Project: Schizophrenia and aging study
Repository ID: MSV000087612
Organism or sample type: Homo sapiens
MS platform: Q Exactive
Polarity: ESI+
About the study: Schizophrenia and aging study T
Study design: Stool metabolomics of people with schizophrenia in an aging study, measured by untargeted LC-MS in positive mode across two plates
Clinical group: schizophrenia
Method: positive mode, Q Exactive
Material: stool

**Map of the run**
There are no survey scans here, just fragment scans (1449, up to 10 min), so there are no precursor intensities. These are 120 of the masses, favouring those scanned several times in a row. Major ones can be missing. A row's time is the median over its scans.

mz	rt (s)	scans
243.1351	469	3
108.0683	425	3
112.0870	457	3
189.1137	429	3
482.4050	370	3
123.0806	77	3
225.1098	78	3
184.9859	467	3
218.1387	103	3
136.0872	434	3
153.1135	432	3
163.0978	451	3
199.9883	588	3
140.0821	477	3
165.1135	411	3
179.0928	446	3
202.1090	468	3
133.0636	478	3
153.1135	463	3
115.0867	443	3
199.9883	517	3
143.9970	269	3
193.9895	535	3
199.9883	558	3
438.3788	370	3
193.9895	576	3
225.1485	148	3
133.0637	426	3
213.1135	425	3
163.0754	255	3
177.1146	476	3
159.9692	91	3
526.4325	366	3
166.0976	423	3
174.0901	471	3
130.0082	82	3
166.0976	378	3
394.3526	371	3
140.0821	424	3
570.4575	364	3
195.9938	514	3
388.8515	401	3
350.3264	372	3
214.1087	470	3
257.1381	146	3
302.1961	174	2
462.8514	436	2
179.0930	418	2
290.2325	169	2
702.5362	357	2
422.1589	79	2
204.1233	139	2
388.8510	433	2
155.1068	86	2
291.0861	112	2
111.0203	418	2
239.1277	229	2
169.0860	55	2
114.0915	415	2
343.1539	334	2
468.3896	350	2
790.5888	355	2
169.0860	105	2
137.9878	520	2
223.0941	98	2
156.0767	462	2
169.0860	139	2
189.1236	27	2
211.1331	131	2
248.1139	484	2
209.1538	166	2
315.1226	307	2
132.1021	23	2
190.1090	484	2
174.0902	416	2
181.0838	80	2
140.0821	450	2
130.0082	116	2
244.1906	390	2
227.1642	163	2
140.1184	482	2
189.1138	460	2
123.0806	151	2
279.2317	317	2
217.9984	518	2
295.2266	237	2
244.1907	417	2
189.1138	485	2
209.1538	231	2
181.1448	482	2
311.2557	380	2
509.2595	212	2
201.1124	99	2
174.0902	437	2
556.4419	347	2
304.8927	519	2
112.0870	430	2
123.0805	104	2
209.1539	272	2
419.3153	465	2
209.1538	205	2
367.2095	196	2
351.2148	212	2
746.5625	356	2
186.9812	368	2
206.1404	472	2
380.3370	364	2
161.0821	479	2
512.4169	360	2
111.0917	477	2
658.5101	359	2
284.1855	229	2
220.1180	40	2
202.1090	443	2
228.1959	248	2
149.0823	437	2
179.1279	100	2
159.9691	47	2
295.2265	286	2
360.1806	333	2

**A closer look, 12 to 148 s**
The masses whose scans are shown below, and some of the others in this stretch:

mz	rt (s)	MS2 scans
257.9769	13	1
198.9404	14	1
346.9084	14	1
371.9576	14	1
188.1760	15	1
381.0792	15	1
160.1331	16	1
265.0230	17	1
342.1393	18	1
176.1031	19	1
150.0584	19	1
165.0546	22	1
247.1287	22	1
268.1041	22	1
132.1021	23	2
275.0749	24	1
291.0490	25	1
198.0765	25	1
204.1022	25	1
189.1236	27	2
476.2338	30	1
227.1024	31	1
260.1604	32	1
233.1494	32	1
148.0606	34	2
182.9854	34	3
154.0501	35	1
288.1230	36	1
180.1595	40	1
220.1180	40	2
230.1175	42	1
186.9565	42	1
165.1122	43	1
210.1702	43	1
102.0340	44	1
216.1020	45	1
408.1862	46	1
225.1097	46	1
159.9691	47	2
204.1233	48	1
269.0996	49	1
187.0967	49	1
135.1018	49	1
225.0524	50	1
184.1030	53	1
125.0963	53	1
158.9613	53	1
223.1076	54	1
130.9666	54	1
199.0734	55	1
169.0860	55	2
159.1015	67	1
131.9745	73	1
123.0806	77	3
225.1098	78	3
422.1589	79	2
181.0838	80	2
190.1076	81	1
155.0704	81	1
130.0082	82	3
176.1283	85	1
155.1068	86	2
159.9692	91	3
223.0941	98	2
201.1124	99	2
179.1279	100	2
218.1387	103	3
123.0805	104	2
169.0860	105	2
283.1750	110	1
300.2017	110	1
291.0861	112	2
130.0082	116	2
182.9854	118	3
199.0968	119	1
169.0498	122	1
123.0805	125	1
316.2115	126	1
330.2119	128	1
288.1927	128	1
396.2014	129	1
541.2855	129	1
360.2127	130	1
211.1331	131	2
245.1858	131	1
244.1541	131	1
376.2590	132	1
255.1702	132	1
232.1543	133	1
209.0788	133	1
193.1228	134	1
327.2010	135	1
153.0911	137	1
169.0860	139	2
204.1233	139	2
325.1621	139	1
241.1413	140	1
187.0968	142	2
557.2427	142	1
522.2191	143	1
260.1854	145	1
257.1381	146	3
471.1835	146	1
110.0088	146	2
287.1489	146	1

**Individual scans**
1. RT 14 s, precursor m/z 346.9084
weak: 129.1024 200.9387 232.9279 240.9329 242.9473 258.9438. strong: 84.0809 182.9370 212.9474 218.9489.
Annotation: Reads as inorganic or metal-containing ion.

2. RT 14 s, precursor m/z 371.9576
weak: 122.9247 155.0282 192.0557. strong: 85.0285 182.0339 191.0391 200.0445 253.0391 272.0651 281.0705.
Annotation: Fragments with one fitting formula: 85.0285 C4H5O2+. No formula scored well. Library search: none.

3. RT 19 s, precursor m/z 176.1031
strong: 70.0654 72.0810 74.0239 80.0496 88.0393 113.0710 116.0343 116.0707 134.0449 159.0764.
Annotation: [M+H]+ of C6H13N3O3; probably Citrulline, NC(=O)NCCCC(N)C(=O)O or a near isomer.
Peaks:
70.0654 C4H8N+
72.0810 C4H10N+
74.0239 C2H4NO2+
80.0496 C5H6N+
88.0393 C3H6NO2+ (loss of C3H8N2O)
113.0710 C5H9N2O+ (loss of CH5NO2)
116.0343 C4H6NO3+ (loss of C2H8N2)
116.0707 C5H10NO2+ (loss of CH4N2O)
159.0764 C6H11N2O3+ (loss of NH3)
Possible structures for C6H13N3O3 [M+H]+ (probability):
Citrulline, NC(=O)NCCCC(N)C(=O)O, p=48%
none of these, p=52%

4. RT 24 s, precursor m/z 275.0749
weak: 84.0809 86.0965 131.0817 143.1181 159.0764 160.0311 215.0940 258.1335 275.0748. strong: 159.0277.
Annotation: [M+Na]+ of C10H12N4O4; best candidate, uncertain: Deoxyinosine, O=c1[nH]cnc2c1ncn2C1CC(O)C(CO)O1. Likely class: Purine nucleosides.
Peaks:
159.0277 C5H4N4NaO+
275.0748 precursor
Possible structures for C10H12N4O4 [M+Na]+ (probability):
Deoxyinosine, O=c1[nH]cnc2c1ncn2C1CC(O)C(CO)O1, p=70%
none of these, p=30%

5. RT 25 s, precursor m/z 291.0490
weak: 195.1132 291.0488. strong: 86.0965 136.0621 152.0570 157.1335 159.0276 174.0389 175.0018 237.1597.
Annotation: Appears at about the same time as scan 4, and together they fit one molecule, C10H12N4O4, as [M+Na]+ there and [M+K]+ here. [M+K]+ of C10H12N4O4; a weak lead is Deoxyinosine, O=c1[nH]cnc2c1ncn2C1CC(O)C(CO)O1 or something close to it. Another ion of the same compound would help confirm this.
Peaks:
174.0389 C4H6N4O4+•
291.0488 precursor

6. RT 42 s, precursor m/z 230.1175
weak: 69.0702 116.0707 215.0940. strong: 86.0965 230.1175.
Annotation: Ion C14H16NO2+, likely [M+H]+ of C14H15NO2; structure open.

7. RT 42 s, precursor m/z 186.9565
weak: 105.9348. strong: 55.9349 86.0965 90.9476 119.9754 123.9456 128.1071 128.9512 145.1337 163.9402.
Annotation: Reads as inorganic or metal-containing ion. This scan alone may not settle the call.

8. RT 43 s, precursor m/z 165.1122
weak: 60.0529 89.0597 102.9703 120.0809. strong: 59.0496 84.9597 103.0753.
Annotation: Likely Triethylene glycol monomethyl ether, COCCOCCOCCO (C7H16O4, [M+H]+). Likely class: Organooxygen compounds.
Peaks:
59.0496 C3H7O+
89.0597 C4H9O2+ (loss of C3H8O2)
103.0753 C5H11O2+ (piece *CCOCCOC)
Possible structures for C7H16O4 [M+H]+ (probability):
Triethylene glycol monomethyl ether, COCCOCCOCCO, p=70%
none of these, p=30%

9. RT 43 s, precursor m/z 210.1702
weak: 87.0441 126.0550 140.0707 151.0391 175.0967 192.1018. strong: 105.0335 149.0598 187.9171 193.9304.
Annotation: No formula scored well. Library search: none.

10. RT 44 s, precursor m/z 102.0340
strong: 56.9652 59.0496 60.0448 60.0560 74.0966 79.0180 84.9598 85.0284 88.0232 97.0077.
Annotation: No formula scored well. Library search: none.

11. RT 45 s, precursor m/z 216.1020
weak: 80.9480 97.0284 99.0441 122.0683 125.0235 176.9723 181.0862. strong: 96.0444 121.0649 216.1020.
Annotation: Best ion formula, uncertain: C13H14NO2+.
Peaks:
96.0444 C5H6NO+
97.0284 C5H5O2+
99.0441 C5H7O2+
121.0649 C8H9O+ (loss of C5H5NO)
216.1020 precursor

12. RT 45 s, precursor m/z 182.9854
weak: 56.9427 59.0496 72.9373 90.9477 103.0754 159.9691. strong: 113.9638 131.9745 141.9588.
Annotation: Reads as inorganic or metal-containing ion.

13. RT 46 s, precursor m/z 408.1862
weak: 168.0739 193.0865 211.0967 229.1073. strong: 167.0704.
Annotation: [M+NH4]+ of C17H26O10; a weak lead is COc1cc(CC(O)CO)cc(OC)c1OC1OC(CO)C(O)C(O)C1O or something close to it.
Peaks:
167.0704 C9H11O3+
193.0865 C11H13O3+
211.0967 C11H15O4+
229.1073 C11H17O5+

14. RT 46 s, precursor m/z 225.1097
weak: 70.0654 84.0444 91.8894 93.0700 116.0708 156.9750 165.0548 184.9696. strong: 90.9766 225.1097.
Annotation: Fragments with one fitting formula: 116.0708 C5H10NO2+, 70.0654 C4H8N+. Possible markers: 70.0654 (proline immonium). No formula scored well. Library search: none.

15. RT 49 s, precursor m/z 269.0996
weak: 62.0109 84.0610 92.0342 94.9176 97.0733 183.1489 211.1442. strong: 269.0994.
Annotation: Best ion formula, uncertain: C11H18NaO6+. Another ion of the same compound would help confirm this.

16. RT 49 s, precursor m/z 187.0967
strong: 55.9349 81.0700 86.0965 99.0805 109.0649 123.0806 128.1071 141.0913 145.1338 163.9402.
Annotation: Losses from the precursor: CH2O2 to 141.0913, CH2O2 + H2O to 123.0806. Fragments with one fitting formula: 141.0913 C8H13O2+, 123.0806 C8H11O+, 109.0649 C7H9O+, 99.0805 C6H11O+, 81.0700 C6H9+. No formula scored well. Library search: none.

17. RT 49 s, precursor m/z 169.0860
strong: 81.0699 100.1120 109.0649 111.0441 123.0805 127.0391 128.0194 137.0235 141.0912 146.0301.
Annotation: Losses from the precursor: CO to 141.0912, C3H6 to 127.0391, CH2O2 to 123.0805, C2H4O2 to 109.0649. Fragments with one fitting formula: 141.0912 C8H13O2+, 127.0391 C6H7O3+, 123.0805 C8H11O+, 111.0441 C6H7O2+, 109.0649 C7H9O+, 81.0699 C6H9+. No formula scored well. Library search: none.

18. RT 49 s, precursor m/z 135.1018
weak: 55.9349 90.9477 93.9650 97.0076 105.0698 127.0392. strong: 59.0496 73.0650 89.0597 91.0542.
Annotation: Likely 2-(2-Ethoxyethoxy)ethanol, CCOCCOCCO (C6H14O3, [M+H]+). Likely class: Organooxygen compounds.
Peaks:
59.0496 C3H7O+ (loss of C3H8O2)
73.0650 C4H9O+ (piece *CCOCC)
89.0597 C4H9O2+ (loss of C2H6O)
Possible structures for C6H14O3 [M+H]+ (probability):
2-(2-Ethoxyethoxy)ethanol, CCOCCOCCO, p=79%
none of these, p=21%

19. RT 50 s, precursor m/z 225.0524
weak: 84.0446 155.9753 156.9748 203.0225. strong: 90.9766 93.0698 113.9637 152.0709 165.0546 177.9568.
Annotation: Fragments with one fitting formula: 84.0446 C4H6NO+. Possible markers: 84.0446 (glutamate or glutamine fragment). No formula scored well. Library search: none.

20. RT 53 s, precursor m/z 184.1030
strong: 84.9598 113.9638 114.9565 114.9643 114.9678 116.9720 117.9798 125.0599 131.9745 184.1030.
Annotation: No formula scored well. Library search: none.

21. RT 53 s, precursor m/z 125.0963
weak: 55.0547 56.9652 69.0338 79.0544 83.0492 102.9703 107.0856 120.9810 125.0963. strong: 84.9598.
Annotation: Best ion formula, uncertain: C8H13O+. Possibly formed in the source. Some main peaks are unassigned, so the spectrum may be mixed.

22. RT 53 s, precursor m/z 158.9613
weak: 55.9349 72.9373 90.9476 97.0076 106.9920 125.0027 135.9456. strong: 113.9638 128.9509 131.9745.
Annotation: Reads as inorganic or metal-containing ion.

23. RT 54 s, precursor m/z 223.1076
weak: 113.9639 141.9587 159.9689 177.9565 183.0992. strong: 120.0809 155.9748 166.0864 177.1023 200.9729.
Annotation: [M+H]+ of C11H14N2O3; probably Glycyl-phenylalanine, NCC(=O)NC(Cc1ccccc1)C(=O)O or a near isomer. Likely class: Carboxylic acids and derivatives.
Peaks:
120.0809 C8H10N+
166.0864 C9H12NO2+ (loss of C2H3NO)
177.1023 C10H13N2O+ (loss of CH2O2)

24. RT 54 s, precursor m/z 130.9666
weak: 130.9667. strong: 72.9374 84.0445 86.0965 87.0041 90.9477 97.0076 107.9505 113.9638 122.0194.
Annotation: Reads as iron adduct ion (FeC2H5NO2+).

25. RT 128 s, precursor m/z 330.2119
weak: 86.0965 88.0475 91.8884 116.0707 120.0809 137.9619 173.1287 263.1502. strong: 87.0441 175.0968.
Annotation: Best ion formula, uncertain: C13H32NO8+. Another ion of the same compound would help confirm this.
Peaks:
86.0965 C5H12N+
87.0441 C4H7O2+
116.0707 C5H10NO2+
120.0809 C8H10N+
175.0968 C8H15O4+

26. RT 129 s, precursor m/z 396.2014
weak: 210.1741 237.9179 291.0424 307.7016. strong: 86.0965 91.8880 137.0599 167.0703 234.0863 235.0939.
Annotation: Best ion formula, uncertain: C20H30NO7+. Some main peaks are unassigned, so the spectrum may be mixed.

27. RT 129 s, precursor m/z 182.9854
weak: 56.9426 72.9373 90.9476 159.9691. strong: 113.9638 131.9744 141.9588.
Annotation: Reads as inorganic or metal-containing ion.

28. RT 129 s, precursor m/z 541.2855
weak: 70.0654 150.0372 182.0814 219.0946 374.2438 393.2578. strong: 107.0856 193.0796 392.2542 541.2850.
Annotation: Fragments with one fitting formula: 107.0856 C8H11+, 70.0654 C4H8N+. Possible markers: 70.0654 (proline immonium). No formula scored well. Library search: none.

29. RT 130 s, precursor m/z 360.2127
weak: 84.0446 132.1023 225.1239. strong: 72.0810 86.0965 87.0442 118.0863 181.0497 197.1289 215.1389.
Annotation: [M+H]+ of C16H29N3O6; a weak lead is Glu-Ile-Val, CCC(C)C(NC(=O)C(N)CCC(=O)O)C(=O)NC(C(=O)O)C(C)C or something close to it.
Peaks:
72.0810 C4H10N+
84.0446 C4H6NO+
86.0965 C5H12N+
87.0442 C4H7O2+
118.0863 C5H12NO2+
132.1023 C6H14NO2+
181.0497 C9H9O4+
197.1289 C10H17N2O2+
215.1389 C10H19N2O3+
225.1239 C11H17N2O3+
Possible structures for C16H29N3O6 [M+H]+ (probability):
Glu-Ile-Val, CCC(C)C(NC(=O)C(N)CCC(=O)O)C(=O)NC(C(=O)O)C(C)C, p=34%
Glu-Leu-Val, CC(C)CC(NC(=O)C(N)CCC(=O)O)C(=O)NC(C(=O)O)C(C)C, p=9%
none of these, p=57%

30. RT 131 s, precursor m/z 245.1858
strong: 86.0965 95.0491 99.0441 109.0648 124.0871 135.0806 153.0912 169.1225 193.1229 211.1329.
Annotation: Ion C12H25N2O3+, likely [M+H]+ of C12H24N2O3; structure open. Likely class: Carboxylic acids and derivatives.
Peaks:
86.0965 C5H12N+
95.0491 C6H7O+
99.0441 C5H7O2+
109.0648 C7H9O+
135.0806 C9H11O+
153.0912 C9H13O2+
169.1225 C10H17O2+ (loss of C2H8N2O)
Possible structures for C12H24N2O3 [M+H]+ (probability):
H-Leu-Ile-OH, CCC(C)C(NC(=O)C(N)CC(C)C)C(=O)O, p=6%
Leucylleucine, CC(C)CC(N)C(=O)NC(CC(C)C)C(=O)O, p=5%
none of these, p=89%

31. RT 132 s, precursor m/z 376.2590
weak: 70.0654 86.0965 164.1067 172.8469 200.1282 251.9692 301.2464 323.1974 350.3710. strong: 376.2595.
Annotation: Best ion formula, uncertain: C21H34N3O3+. This scan alone may not settle the call.

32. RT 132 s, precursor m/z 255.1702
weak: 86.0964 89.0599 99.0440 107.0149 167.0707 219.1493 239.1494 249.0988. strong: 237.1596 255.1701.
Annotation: Best ion formula, uncertain: C13H23N2O3+.
Peaks:
86.0964 C5H12N+
99.0440 C5H7O2+
167.0707 C9H11O3+ (loss of C4H12N2)
219.1493 C13H19N2O+ (loss of 2 H2O)
237.1596 C13H21N2O2+ (loss of H2O)
255.1701 precursor

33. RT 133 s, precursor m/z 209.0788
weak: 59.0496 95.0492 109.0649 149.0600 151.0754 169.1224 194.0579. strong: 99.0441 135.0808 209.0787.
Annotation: Fragments with one fitting formula: 109.0649 C7H9O+, 99.0441 C5H7O2+, 95.0492 C6H7O+, 59.0496 C3H7O+. No formula scored well. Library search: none.

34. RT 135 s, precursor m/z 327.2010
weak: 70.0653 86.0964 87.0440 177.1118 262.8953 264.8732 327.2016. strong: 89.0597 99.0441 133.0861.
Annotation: C14H30O8, seen as [M+H]+; assigned to heptaethylene glycol, OCCOCCOCCOCCOCCOCCOCCO. Likely class: Organooxygen compounds. This scan alone may not settle the call.
Peaks:
87.0440 C4H7O2+
89.0597 C4H9O2+ (piece *CCOCCO)
99.0441 C5H7O2+
133.0861 C6H13O3+ (piece *CCOCCOCCO)
177.1118 C8H17O4+ (piece *CCOCCOCCOCCO)
327.2016 precursor
Possible structures for C14H30O8 [M+H]+ (probability):
heptaethylene glycol, OCCOCCOCCOCCOCCOCCOCCO, p=92%
none of these, p=8%

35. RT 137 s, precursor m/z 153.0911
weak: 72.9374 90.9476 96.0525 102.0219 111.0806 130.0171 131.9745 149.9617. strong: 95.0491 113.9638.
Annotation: Ion C9H13O2+, likely [M+H]+ of C9H12O2; structure open. Some main peaks are unassigned, so the spectrum may be mixed.

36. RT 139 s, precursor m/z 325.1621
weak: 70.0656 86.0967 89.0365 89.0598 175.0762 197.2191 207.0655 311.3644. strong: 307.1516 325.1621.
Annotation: Losses from the precursor: H2O to 307.1516. Fragments with one fitting formula: 89.0598 C4H9O2+, 86.0967 C5H12N+, 70.0656 C4H8N+. Possible markers: 89.0598 (polyethylene glycol unit), 86.0967 (leucine or isoleucine immonium), 70.0656 (proline immonium). No formula scored well. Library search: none.

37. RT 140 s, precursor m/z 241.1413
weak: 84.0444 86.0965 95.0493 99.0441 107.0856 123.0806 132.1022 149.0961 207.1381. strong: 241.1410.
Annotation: Fragments with one fitting formula: 132.1022 C6H14NO2+, 86.0965 C5H12N+. Possible markers: 86.0965 (leucine or isoleucine immonium). No formula scored well. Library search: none.

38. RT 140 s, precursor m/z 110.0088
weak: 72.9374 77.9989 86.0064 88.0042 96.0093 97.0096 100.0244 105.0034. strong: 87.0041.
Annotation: Reads as magnesium adduct ion (MgC3H4NO2+).

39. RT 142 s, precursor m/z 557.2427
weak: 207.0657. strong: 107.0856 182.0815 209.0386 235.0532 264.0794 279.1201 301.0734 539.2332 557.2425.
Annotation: Ion C28H37N4O6S+, likely [M+H]+ of C28H36N4O6S; structure open.
Peaks:
107.0856 C8H11+
182.0815 C9H12NO3+
235.0532 C11H11N2O2S+
264.0794 C12H14N3O2S+
279.1201 C19H19S+
539.2332 C28H35N4O5S+ (loss of H2O)
557.2425 precursor
Possible structures for C28H36N4O6S [M+H]+ (probability):
O=C1C2C3CCC(C3O)C2C(=O)N1CC1CCC(O)CC1CN1CCN(C2=NS(=O)(=O)c3ccccc32)CC1 (in silico), p=8%
O=C1C2C3CCC(C3O)C2C(=O)N1CC1CCCCC1C[N+]1([O-])CCN(C2=NS(=O)(=O)c3ccccc32)CC1 (in silico), p=5%
O=C1C2C3CCC(O)(C3O)C2C(=O)N1CC1CCCCC1CN1CCN(C2=NS(=O)(=O)c3ccccc32)CC1 (in silico), p=3%
none of these, p=84%

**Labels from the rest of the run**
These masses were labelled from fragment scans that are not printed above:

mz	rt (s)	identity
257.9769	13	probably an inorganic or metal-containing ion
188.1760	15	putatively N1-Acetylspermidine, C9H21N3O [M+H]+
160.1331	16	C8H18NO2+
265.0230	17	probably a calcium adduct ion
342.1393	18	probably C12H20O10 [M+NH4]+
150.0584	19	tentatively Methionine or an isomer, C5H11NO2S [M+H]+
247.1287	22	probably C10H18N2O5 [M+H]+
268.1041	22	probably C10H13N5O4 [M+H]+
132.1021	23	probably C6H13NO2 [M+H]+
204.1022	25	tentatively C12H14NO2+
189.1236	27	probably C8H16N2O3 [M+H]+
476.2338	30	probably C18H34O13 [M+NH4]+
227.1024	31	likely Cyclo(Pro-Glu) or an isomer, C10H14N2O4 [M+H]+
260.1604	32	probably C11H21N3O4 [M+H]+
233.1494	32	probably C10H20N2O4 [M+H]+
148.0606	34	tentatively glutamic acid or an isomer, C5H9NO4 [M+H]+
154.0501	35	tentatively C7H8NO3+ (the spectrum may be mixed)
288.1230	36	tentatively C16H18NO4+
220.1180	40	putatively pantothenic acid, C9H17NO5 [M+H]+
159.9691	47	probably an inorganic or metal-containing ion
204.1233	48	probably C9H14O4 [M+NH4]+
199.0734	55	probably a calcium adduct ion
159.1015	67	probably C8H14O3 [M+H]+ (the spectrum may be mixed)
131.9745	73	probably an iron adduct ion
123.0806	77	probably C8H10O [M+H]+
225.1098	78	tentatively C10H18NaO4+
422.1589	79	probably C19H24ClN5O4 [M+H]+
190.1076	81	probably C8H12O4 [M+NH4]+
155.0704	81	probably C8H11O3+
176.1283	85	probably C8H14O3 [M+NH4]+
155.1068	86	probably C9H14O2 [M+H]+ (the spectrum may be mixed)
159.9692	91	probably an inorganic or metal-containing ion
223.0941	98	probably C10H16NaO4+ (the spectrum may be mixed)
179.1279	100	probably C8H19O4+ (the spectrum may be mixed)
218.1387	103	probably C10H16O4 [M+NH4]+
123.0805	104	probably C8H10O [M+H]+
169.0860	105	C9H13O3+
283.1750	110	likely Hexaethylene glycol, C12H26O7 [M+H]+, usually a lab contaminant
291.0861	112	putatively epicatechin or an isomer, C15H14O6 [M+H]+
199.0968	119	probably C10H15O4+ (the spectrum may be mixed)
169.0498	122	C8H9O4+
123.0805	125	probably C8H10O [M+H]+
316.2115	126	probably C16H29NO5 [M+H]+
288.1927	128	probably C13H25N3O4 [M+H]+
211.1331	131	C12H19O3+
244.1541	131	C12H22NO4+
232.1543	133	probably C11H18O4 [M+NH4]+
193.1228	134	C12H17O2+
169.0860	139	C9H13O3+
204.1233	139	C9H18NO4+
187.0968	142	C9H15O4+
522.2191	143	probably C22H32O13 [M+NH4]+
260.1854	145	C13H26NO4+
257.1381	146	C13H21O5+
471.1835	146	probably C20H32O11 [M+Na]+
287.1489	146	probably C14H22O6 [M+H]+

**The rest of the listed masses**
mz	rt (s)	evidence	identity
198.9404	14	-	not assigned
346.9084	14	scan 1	probably an inorganic or metal-containing ion
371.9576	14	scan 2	not assigned
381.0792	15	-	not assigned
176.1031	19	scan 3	likely Citrulline or an isomer, C6H13N3O3 [M+H]+
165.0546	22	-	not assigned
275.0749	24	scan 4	tentatively Deoxyinosine, C10H12N4O4 [M+Na]+
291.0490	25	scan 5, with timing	probably [M+K]+ of the molecule that gives 275.0749 (tentatively Deoxyinosine)
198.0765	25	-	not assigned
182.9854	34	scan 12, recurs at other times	probably an inorganic or metal-containing ion (perhaps background, or a peak's tail)
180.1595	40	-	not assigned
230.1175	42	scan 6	probably C14H15NO2 [M+H]+
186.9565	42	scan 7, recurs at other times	probably an inorganic or metal-containing ion (perhaps background, or a peak's tail)
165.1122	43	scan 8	likely Triethylene glycol monomethyl ether, C7H16O4 [M+H]+, usually a lab contaminant
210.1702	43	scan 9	not assigned
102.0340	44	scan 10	not assigned
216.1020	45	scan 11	tentatively C13H14NO2+
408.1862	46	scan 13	tentatively COc1cc(CC(O)CO)cc(OC)c1OC1OC(CO)C(O)C(O)C1O or an isomer, C17H26O10 [M+NH4]+
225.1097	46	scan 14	not assigned
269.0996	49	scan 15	tentatively C11H18NaO6+
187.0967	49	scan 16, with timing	probably [M+H]+ of the molecule that gives 204.1233 (C9H14O4)
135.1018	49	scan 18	likely 2-(2-Ethoxyethoxy)ethanol, C6H14O3 [M+H]+, usually a lab contaminant
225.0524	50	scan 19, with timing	probably [M+K]+ of the molecule that gives 204.1233 (C9H14O4)
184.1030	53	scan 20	not assigned
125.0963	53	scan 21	tentatively C8H13O+ (the spectrum may be mixed)
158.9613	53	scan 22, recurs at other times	probably an inorganic or metal-containing ion (perhaps background, or a peak's tail)
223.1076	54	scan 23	likely Glycyl-phenylalanine or an isomer, C11H14N2O3 [M+H]+
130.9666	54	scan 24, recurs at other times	probably an iron adduct ion (perhaps background, or a peak's tail)
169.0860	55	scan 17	not assigned
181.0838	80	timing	probably [M+Na]+ of the molecule that gives 176.1283 (C8H14O3)
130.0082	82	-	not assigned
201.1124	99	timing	probably [M+H]+ of the molecule that gives 218.1387 (C10H16O4)
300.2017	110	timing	probably [M+NH4]+ of the molecule that gives 283.1750 (likely Hexaethylene glycol), usually a lab contaminant
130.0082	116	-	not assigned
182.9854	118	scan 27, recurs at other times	probably an inorganic or metal-containing ion (perhaps background, or a peak's tail)
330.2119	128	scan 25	tentatively C13H32NO8+
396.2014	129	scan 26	tentatively C20H30NO7+ (the spectrum may be mixed)
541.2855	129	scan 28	not assigned
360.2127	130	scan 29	tentatively Glu-Ile-Val or an isomer, C16H29N3O6 [M+H]+
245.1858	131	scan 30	probably C12H24N2O3 [M+H]+
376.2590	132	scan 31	tentatively C21H34N3O3+
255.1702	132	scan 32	tentatively C13H23N2O3+
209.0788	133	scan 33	not assigned
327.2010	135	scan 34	likely heptaethylene glycol, C14H30O8 [M+H]+, usually a lab contaminant
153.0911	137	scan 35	probably C9H12O2 [M+H]+ (the spectrum may be mixed)
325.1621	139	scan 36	not assigned
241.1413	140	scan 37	not assigned
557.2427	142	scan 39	probably C28H36N4O6S [M+H]+
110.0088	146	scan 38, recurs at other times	probably a magnesium adduct ion (perhaps background, or a peak's tail)

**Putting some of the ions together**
- At 24 s, 2 masses probably come from one molecule, tentatively Deoxyinosine (C10H12N4O4): 275.0749 [M+Na]+ and 291.0490 [M+K]+.
- At 48 s, 3 masses probably come from one molecule, C9H14O4: 204.1233 [M+NH4]+, 187.0967 [M+H]+ and 225.0524 [M+K]+.
- At 85 s, 2 masses probably come from one molecule, C8H14O3: 176.1283 [M+NH4]+ and 181.0838 [M+Na]+.
- At 103 s, 2 masses probably come from one molecule, C10H16O4: 218.1387 [M+NH4]+ and 201.1124 [M+H]+.
- At 110 s, 2 masses probably come from one molecule, likely Hexaethylene glycol (C12H26O7), usually a lab contaminant: 283.1750 [M+H]+ and 300.2017 [M+NH4]+.